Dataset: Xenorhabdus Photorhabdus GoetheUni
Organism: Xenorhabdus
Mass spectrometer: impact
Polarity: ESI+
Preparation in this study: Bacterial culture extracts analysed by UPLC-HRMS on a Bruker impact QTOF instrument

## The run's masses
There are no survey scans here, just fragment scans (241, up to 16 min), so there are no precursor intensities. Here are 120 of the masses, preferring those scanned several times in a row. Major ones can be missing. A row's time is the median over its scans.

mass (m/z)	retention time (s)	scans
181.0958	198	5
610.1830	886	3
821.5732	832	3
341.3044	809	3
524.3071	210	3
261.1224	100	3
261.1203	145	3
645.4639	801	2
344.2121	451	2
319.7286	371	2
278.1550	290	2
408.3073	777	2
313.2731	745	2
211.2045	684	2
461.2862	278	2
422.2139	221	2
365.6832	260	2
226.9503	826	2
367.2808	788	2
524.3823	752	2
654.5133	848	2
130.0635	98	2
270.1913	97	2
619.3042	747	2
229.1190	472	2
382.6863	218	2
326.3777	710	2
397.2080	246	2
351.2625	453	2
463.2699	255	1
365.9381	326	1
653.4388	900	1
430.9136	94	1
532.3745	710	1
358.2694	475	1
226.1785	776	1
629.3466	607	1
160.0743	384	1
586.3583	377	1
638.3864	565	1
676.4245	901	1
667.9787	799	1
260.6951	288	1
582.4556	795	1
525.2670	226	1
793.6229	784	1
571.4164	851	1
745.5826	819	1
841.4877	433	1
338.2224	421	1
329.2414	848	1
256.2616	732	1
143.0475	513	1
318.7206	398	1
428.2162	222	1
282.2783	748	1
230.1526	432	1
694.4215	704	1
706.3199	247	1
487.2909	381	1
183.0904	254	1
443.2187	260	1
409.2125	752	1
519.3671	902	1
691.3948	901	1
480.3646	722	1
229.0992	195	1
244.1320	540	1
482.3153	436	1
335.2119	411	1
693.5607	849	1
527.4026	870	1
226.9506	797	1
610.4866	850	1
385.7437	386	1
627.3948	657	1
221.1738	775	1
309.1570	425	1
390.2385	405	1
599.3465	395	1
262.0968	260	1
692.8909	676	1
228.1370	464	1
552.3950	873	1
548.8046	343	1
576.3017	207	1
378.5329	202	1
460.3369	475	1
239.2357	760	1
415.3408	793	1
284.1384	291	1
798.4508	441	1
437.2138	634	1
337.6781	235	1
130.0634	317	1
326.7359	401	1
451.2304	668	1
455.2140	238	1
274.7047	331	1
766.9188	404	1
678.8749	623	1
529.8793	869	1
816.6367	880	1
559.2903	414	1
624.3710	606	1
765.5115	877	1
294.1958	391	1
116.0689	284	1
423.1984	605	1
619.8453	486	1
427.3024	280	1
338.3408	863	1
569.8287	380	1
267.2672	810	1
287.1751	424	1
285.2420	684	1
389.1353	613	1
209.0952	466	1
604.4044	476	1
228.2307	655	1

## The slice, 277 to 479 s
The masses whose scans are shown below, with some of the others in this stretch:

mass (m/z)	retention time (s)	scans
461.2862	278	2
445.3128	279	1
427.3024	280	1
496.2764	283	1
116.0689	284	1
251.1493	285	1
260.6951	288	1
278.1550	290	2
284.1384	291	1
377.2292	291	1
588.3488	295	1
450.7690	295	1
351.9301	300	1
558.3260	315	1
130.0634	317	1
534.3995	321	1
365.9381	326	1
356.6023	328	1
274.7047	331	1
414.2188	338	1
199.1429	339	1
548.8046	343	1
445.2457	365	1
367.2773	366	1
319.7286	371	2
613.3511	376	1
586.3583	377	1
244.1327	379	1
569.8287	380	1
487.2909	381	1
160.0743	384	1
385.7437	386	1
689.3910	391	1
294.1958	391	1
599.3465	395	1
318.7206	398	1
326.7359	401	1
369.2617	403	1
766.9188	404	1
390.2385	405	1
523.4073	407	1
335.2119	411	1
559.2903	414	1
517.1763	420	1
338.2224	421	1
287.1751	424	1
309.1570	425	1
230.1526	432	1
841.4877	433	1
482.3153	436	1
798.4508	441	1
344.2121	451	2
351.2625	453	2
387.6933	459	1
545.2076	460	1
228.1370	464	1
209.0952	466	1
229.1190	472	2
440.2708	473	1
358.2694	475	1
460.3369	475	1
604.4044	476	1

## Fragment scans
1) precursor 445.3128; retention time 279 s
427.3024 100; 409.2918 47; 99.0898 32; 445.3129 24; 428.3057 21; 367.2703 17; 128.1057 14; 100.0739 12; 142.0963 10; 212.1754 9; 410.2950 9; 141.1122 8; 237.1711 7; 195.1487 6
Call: The ion is C20H41N6O5+. Another ion of the same compound would help confirm this. Estimated probability 0.92.
Assigned peaks:
  99.0898: C5H11N2+
  100.0739: C5H10NO+
  128.1057: C7H14NO+
  141.1122: C6H13N4+
  142.0963: C6H12N3O+
  195.1487: C11H19N2O+
  237.1711: C12H21N4O+
  367.2703: C19H35N4O3+ loss of CH6N2O2
  409.2918: C20H37N6O3+ loss of 2 H2O
  427.3024: C20H39N6O4+ loss of H2O
  445.3129: C20H41N6O5+ (precursor)

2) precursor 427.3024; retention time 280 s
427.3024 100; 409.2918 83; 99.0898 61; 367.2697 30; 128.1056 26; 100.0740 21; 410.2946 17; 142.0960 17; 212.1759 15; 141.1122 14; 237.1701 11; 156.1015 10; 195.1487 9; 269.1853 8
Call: C20H38N6O4, [M+H]+: leupeptin or an isomer (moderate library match). CC(=O)NC(CC(C)C)C(=O)NC(CC(C)C)C(=O)NC(C=O)CCCN=C(N)N. Belongs to Organic acids and derivatives > Carboxylic acids and derivatives.
Assigned peaks:
  99.0898: C5H11N2+
  141.1122: C6H13N4+
  142.0960: C6H12N3O+
  237.1701: C12H21N4O+
  367.2697: C19H35N4O3+ loss of CH4N2O
  409.2918: C20H37N6O3+ loss of H2O
  427.3024: C20H39N6O4+ (precursor)

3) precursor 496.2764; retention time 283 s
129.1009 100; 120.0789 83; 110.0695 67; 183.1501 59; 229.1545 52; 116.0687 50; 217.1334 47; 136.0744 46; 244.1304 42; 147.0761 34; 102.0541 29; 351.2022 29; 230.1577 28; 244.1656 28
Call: Ion C23H38N5O7+, likely [M+H]+ of C23H37N5O7; structure open. Estimated probability 0.82. Likely class: Polypeptides. This scan alone may not settle the call.
Assigned peaks:
  102.0541: C4H8NO2+
  110.0695: C5H8N3+
  116.0687: C5H10NO2+
  120.0789: C8H10N+
  129.1009: C6H13N2O+
  136.0744: C8H10NO+
  147.0761: C5H11N2O3+
  217.1334: C13H17N2O+
  230.1577: C9H20N5O2+
  244.1304: C15H18NO2+
Possible structures for C23H37N5O7 [M+H]+ (probability):
  CCC(C)C(NC(=O)C1CCCN1C(=O)CNC(=O)C1CCC(=O)N1)C(=O)NC(C(=O)O)C(C)C (in silico) (0.12)
  CC(C)CC(NC(=O)C1CCCN1C(=O)CNC(=O)C1CCC(=O)N1)C(=O)NC(C(=O)O)C(C)C (in silico) (0.03)
  none of these (0.85)

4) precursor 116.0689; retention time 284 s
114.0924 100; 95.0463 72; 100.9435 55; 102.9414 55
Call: Ion formula probably C5H10NO2+. Possibly formed in the source. Much of the strong signal is not assigned to this ion.

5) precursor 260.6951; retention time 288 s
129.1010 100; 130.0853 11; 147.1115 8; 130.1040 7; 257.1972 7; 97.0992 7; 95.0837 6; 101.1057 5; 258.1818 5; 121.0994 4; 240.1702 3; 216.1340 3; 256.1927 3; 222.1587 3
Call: Not annotated.

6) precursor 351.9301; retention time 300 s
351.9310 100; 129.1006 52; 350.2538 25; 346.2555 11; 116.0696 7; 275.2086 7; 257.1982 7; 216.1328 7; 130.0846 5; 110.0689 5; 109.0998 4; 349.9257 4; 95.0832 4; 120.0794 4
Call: Low-mass fragments fit 116.0696 C5H10NO2+.

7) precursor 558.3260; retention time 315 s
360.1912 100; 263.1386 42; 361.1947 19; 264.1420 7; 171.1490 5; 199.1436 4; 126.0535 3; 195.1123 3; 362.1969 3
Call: [M+H]+ of C29H43N5O6; probably CC(C)C(N)C(=O)NC(C(=O)N1CCCC1C(=O)N1CCCC1C(=O)NC(Cc1ccccc1)C(=O)O)C(C)C or a near isomer. Estimated probability 0.79. Likely class: Polypeptides.
Assigned peaks:
  171.1490: C9H19N2O+
  360.1912: C19H26N3O4+

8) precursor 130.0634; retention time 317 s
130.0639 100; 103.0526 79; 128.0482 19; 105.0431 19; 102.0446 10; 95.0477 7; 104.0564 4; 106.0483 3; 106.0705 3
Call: The ion is C9H8N+. Estimated probability 0.98.
Assigned peaks:
  103.0526: C8H7+ loss of HCN
  130.0639: C9H8N+ (precursor)

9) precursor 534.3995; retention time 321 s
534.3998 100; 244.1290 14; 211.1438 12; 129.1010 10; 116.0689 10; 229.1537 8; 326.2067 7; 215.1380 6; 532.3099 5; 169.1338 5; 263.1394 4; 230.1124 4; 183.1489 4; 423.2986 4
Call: Low-mass fragments fit 169.1338 C9H17N2O+, 116.0689 C5H10NO2+.

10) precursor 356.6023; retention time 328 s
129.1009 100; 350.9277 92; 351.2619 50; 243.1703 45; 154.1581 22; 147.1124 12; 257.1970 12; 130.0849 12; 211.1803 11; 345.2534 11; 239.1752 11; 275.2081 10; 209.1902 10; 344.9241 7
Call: Low-mass fragments fit 154.1581 C10H20N+.

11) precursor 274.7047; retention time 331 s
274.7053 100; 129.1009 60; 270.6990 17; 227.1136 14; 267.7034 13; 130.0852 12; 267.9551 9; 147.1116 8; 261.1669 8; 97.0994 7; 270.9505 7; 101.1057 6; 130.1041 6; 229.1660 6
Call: Unassigned.

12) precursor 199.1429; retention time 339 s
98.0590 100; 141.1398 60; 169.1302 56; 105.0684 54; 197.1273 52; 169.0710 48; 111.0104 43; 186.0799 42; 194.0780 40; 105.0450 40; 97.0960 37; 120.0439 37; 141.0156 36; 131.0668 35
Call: Neutral losses: CH2O to 169.1302.

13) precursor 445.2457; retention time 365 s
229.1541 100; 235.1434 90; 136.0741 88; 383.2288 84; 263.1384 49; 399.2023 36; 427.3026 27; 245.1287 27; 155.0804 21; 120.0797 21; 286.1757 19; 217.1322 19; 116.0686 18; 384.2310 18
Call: Ranked ion formulas (unconfirmed): C28H33N2O3+ 0.13. Neutral losses: C2H6O to 399.2023. Low-mass fragments fit 116.0686 C5H10NO2+.

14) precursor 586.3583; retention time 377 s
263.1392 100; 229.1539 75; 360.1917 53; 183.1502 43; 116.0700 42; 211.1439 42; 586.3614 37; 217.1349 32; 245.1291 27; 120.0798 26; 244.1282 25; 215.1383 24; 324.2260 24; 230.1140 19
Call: Ion C31H48N5O6+, likely [M+H]+ of C31H47N5O6; structure open. This scan alone may not settle the call. Estimated probability 0.90.
Assigned peaks:
  116.0700: C5H10NO2+
  120.0798: C8H10N+
  215.1383: C10H19N2O3+
  245.1291: C19H17+
  360.1917: C19H26N3O4+

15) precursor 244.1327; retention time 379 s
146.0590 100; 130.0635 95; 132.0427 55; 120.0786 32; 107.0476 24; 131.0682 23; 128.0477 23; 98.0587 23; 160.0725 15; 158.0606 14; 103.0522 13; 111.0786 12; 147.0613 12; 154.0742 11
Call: Ion formula probably C15H18NO2+. Estimated probability 0.65.
Assigned peaks:
  98.0587: C5H8NO+
  103.0522: C8H7+
  107.0476: C7H7O+
  111.0786: C7H11O+
  120.0786: C8H10N+
  128.0477: C9H6N+
  130.0635: C9H8N+
  132.0427: C8H6NO+
  146.0590: C9H8NO+ loss of C6H10O
  160.0725: C10H10NO+ loss of C5H8O

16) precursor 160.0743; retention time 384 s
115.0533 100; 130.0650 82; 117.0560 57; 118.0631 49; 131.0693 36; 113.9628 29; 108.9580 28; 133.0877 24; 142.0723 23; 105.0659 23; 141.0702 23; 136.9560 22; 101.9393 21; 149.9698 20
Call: Ion C10H10NO+, likely [M+H]+ of C10H9NO; structure open. Much of the strong signal is not assigned to this ion.

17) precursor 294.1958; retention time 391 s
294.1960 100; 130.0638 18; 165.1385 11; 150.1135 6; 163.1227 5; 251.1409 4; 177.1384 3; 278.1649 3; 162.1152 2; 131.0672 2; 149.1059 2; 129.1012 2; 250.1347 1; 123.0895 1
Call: Ranked ion formulas (unconfirmed): C19H24N3+ 0.60. Top candidate: [M+H]+ of C19H23N3. If C19H24N3+: fragments: 278.1649 C18H20N3+, 177.1384 C11H17N2+, 165.1385 C10H17N2+, 163.1227 C10H15N2+, 149.1059 C9H13N2+, 130.0638 C9H8N+, 123.0895 C7H11N2+.

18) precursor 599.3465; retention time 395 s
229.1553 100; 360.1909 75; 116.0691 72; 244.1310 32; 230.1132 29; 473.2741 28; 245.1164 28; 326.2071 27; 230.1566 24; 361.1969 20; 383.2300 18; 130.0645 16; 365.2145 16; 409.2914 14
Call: Low-mass fragments fit 116.0691 C5H10NO2+.

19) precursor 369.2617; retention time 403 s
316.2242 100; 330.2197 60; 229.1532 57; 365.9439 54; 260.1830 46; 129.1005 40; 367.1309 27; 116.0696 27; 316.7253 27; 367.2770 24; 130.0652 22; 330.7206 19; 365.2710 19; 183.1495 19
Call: Low-mass fragments fit 116.0696 C5H10NO2+.

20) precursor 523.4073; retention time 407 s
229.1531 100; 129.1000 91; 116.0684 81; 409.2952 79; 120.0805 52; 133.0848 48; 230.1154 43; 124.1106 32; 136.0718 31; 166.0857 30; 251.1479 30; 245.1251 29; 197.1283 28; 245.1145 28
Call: Ranked ion formulas (unconfirmed): C30H55N2O5+ 0.19. Low-mass fragments fit 116.0684 C5H10NO2+.

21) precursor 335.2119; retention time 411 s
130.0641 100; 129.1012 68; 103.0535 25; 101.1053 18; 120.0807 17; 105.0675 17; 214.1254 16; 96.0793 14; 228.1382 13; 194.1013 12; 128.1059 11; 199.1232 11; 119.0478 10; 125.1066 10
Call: Low-mass fragments fit 125.1066 C7H13N2+, 101.1053 C5H13N2+.

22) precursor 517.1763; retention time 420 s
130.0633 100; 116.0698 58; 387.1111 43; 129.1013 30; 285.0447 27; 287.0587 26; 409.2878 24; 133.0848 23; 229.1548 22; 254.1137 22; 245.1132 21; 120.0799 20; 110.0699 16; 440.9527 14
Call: Low-mass fragments fit 116.0698 C5H10NO2+.

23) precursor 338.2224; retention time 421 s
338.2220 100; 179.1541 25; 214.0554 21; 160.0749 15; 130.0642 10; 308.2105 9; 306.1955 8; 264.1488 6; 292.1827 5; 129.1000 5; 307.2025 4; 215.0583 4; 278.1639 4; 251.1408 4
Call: Neutral losses: CH2O to 308.2105, CH4O to 306.1955.

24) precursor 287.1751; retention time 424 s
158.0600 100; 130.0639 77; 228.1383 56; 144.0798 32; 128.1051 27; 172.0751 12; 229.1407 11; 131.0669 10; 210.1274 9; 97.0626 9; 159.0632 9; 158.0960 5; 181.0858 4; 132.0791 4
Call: Ion C17H23N2O2+, likely [M+H]+ of C17H22N2O2; structure open. Estimated probability 0.84.
Assigned peaks:
  97.0626: C6H9O+
  128.1051: C7H14NO+
  130.0639: C9H8N+
  144.0798: C10H10N+
  158.0600: C10H8NO+
  158.0960: C11H12N+
  172.0751: C11H10NO+
  210.1274: C15H16N+ loss of C2H7NO2
  228.1383: C15H18NO+ loss of C2H5NO

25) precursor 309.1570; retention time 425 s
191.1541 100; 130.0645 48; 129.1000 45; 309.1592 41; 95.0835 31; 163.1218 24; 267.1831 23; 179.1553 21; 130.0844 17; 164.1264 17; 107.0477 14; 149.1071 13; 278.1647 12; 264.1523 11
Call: Comes out with scan 24, and the two masses fit one molecule, C17H22N2O2, as [M+H]+ there and [M+Na]+ here. The ion is then C17H22N2NaO2+.
Assigned peaks:
  107.0477: C7H7O+
  129.1000: C6H13N2O+
  130.0645: C9H8N+
  130.0844: C6H12NO2+
  149.1071: C9H13N2+
  163.1218: C10H15N2+
  191.1541: C12H19N2+

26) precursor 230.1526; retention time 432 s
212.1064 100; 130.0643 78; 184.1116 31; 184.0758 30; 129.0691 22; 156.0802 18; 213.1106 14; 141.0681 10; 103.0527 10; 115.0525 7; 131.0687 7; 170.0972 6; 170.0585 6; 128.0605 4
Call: Ion C15H20NO+, likely [M+H]+ of C15H19NO; structure open. Estimated probability 0.78.
Assigned peaks:
  103.0527: C8H7+
  115.0525: C9H7+
  129.0691: C10H9+
  130.0643: C9H8N+
  141.0681: C11H9+ loss of C4H11NO
  156.0802: C11H10N+ loss of C4H10O
  184.1116: C13H14N+ loss of C2H6O

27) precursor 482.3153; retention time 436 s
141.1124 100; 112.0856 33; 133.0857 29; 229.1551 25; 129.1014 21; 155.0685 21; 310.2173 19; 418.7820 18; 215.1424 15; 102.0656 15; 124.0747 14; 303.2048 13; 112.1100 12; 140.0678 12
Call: Low-mass fragments fit 112.1100 C7H14N+.

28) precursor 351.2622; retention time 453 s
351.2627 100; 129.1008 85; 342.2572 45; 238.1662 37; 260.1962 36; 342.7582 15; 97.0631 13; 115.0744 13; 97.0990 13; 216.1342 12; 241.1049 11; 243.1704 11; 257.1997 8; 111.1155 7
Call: Neutral losses: C3H9NO2 to 260.1962. Low-mass fragments fit 111.1155 C8H15+, 97.0990 C7H13+.

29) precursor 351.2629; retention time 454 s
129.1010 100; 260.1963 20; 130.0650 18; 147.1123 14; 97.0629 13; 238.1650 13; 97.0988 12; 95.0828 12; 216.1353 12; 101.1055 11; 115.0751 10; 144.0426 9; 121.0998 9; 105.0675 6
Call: Best formula C20H34N2O3 as [M+H]+; not identified further.
Assigned peaks:
  95.0828: C7H11+
  97.0629: C6H9O+
  97.0988: C7H13+
  101.1055: C5H13N2+
  105.0675: C8H9+
  115.0751: C6H11O2+
  121.0998: C9H13+
  129.1010: C6H13N2O+
  130.0650: C9H8N+
  144.0426: C9H6NO+
  147.1123: C6H15N2O2+
  260.1963: C17H26NO+ loss of C3H9NO2

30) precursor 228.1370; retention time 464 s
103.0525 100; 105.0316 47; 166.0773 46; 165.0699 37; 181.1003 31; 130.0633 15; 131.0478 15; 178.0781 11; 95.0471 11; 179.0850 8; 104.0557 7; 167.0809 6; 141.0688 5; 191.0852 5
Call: The ion is C15H18NO+. Estimated probability 1.00. Likely class: Benzene and substituted derivatives.
Assigned peaks:
  95.0471: C6H7O+
  103.0525: C8H7+
  105.0316: C7H5O+
  130.0633: C9H8N+ loss of C6H10O
  131.0478: C9H7O+ loss of C6H11N
  141.0688: C11H9+ loss of C4H9NO
  165.0699: C13H9+
  179.0850: C14H11+
  181.1003: C14H13+ loss of CH5NO

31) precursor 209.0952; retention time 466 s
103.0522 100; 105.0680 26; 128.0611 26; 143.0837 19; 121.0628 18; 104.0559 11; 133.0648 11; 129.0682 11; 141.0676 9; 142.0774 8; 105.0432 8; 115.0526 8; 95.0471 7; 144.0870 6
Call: The ion is C15H13O+. Estimated probability 0.91.
Assigned peaks:
  95.0471: C6H7O+
  103.0522: C8H7+
  105.0680: C8H9+
  115.0526: C9H7+ loss of C6H6O
  121.0628: C8H9O+ loss of C7H4
  129.0682: C10H9+ loss of C5H4O
  133.0648: C9H9O+ loss of C6H4
  141.0676: C11H9+ loss of C4H4O
  143.0837: C11H11+ loss of C4H2O

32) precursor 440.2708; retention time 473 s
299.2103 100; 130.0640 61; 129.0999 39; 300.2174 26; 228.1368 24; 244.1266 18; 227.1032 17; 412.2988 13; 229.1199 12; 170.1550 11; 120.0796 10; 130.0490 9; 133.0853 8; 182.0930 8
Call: No confident match or formula.

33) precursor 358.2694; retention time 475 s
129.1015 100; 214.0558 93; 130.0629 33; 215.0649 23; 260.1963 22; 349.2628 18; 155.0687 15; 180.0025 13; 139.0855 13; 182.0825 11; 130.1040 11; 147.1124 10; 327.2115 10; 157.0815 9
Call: Not annotated.

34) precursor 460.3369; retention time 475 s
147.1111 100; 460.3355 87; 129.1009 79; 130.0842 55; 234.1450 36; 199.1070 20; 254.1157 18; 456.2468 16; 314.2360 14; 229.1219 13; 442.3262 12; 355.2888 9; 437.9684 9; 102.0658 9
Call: Ion C23H46N3O6+, likely [M+H]+ of C23H45N3O6; structure open. Estimated probability 0.93. Likely class: Polypeptides.
Assigned peaks:
  102.0658: C3H8N3O+
  129.1009: C6H13N2O+
  130.0842: C6H12NO2+
  147.1111: C6H15N2O2+
  199.1070: C9H15N2O3+
  229.1219: C15H17O2+
  355.2888: C20H39N2O3+
  442.3262: C23H44N3O5+ loss of H2O
  460.3355: C23H46N3O6+ (precursor)
Possible structures for C23H45N3O6 [M+H]+ (probability):
  CCCCCCCCCCCC(O)CC(=O)NC(CO)C(=O)NC(CCCCN)C(=O)O (in silico) (0.20)
  none of these (0.80)

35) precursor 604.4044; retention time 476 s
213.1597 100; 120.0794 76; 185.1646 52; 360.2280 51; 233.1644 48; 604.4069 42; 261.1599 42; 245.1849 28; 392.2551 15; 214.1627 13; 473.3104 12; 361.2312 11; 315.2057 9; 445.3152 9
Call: Ion C32H54N5O6+, likely [M+H]+ of C32H53N5O6; structure open. Estimated probability 1.00.
Assigned peaks:
  120.0794: C8H10N+
  185.1646: C10H21N2O+
  233.1644: C14H21N2O+
  360.2280: C20H30N3O3+
  392.2551: C21H34N3O4+
  604.4069: C32H54N5O6+ (precursor)

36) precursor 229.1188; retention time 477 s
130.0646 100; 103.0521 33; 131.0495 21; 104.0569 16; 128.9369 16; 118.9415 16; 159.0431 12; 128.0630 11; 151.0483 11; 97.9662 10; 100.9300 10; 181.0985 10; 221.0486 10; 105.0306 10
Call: Ion formula probably C13H18NaO2+. Another ion of the same compound would help confirm this. Much of the strong signal is not assigned to this ion.

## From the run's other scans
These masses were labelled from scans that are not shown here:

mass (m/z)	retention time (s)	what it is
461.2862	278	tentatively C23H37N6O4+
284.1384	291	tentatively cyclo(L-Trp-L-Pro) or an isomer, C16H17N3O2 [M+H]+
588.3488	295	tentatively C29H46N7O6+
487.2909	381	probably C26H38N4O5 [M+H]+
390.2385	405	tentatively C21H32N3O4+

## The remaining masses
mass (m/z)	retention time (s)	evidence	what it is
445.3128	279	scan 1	probably C20H41N6O5+
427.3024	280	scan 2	tentatively leupeptin or an isomer, C20H38N6O4 [M+H]+
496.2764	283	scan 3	probably C23H37N5O7 [M+H]+
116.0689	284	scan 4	tentatively C5H10NO2+ (the spectrum may be mixed)
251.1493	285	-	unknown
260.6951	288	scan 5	unknown
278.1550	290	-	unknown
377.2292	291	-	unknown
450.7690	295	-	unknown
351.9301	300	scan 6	unknown
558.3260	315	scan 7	likely CC(C)C(N)C(=O)NC(C(=O)N1CCCC1C(=O)N1CCCC1C(=O)NC(Cc1ccccc1)C(=O)O)C(C)C or an isomer, C29H43N5O6 [M+H]+
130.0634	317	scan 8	C9H8N+
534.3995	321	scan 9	unknown
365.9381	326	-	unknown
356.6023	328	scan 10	unknown
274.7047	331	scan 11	unknown
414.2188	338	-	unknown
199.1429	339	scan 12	unknown
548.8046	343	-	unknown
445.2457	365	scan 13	unknown
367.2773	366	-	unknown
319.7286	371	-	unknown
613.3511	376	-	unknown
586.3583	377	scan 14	probably C31H47N5O6 [M+H]+
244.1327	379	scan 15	tentatively C15H18NO2+
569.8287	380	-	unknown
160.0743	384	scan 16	probably C10H9NO [M+H]+ (the spectrum may be mixed)
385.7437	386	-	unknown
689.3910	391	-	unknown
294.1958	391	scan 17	unknown
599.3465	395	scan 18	unknown
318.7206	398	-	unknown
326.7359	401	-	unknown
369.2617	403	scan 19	unknown
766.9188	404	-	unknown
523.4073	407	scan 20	unknown
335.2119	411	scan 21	unknown
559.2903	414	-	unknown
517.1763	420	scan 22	unknown
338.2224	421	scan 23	unknown
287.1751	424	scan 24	probably C17H22N2O2 [M+H]+
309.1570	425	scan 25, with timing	probably [M+Na]+ of the molecule that gives 287.1751 (C17H22N2O2)
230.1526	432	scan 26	probably C15H19NO [M+H]+
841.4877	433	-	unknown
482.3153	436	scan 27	unknown
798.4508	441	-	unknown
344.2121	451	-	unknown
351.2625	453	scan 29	probably C20H34N2O3 [M+H]+
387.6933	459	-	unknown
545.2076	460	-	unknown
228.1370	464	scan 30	C15H18NO+
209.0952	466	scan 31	C15H13O+
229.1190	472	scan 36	tentatively C13H18NaO2+ (the spectrum may be mixed)
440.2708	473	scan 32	unknown
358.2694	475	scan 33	unknown
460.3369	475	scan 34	probably C23H45N3O6 [M+H]+
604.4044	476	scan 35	probably C32H53N5O6 [M+H]+

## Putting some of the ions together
- At 424 s, 2 masses probably come from one molecule, C17H22N2O2: 287.1751 [M+H]+ and 309.1570 [M+Na]+.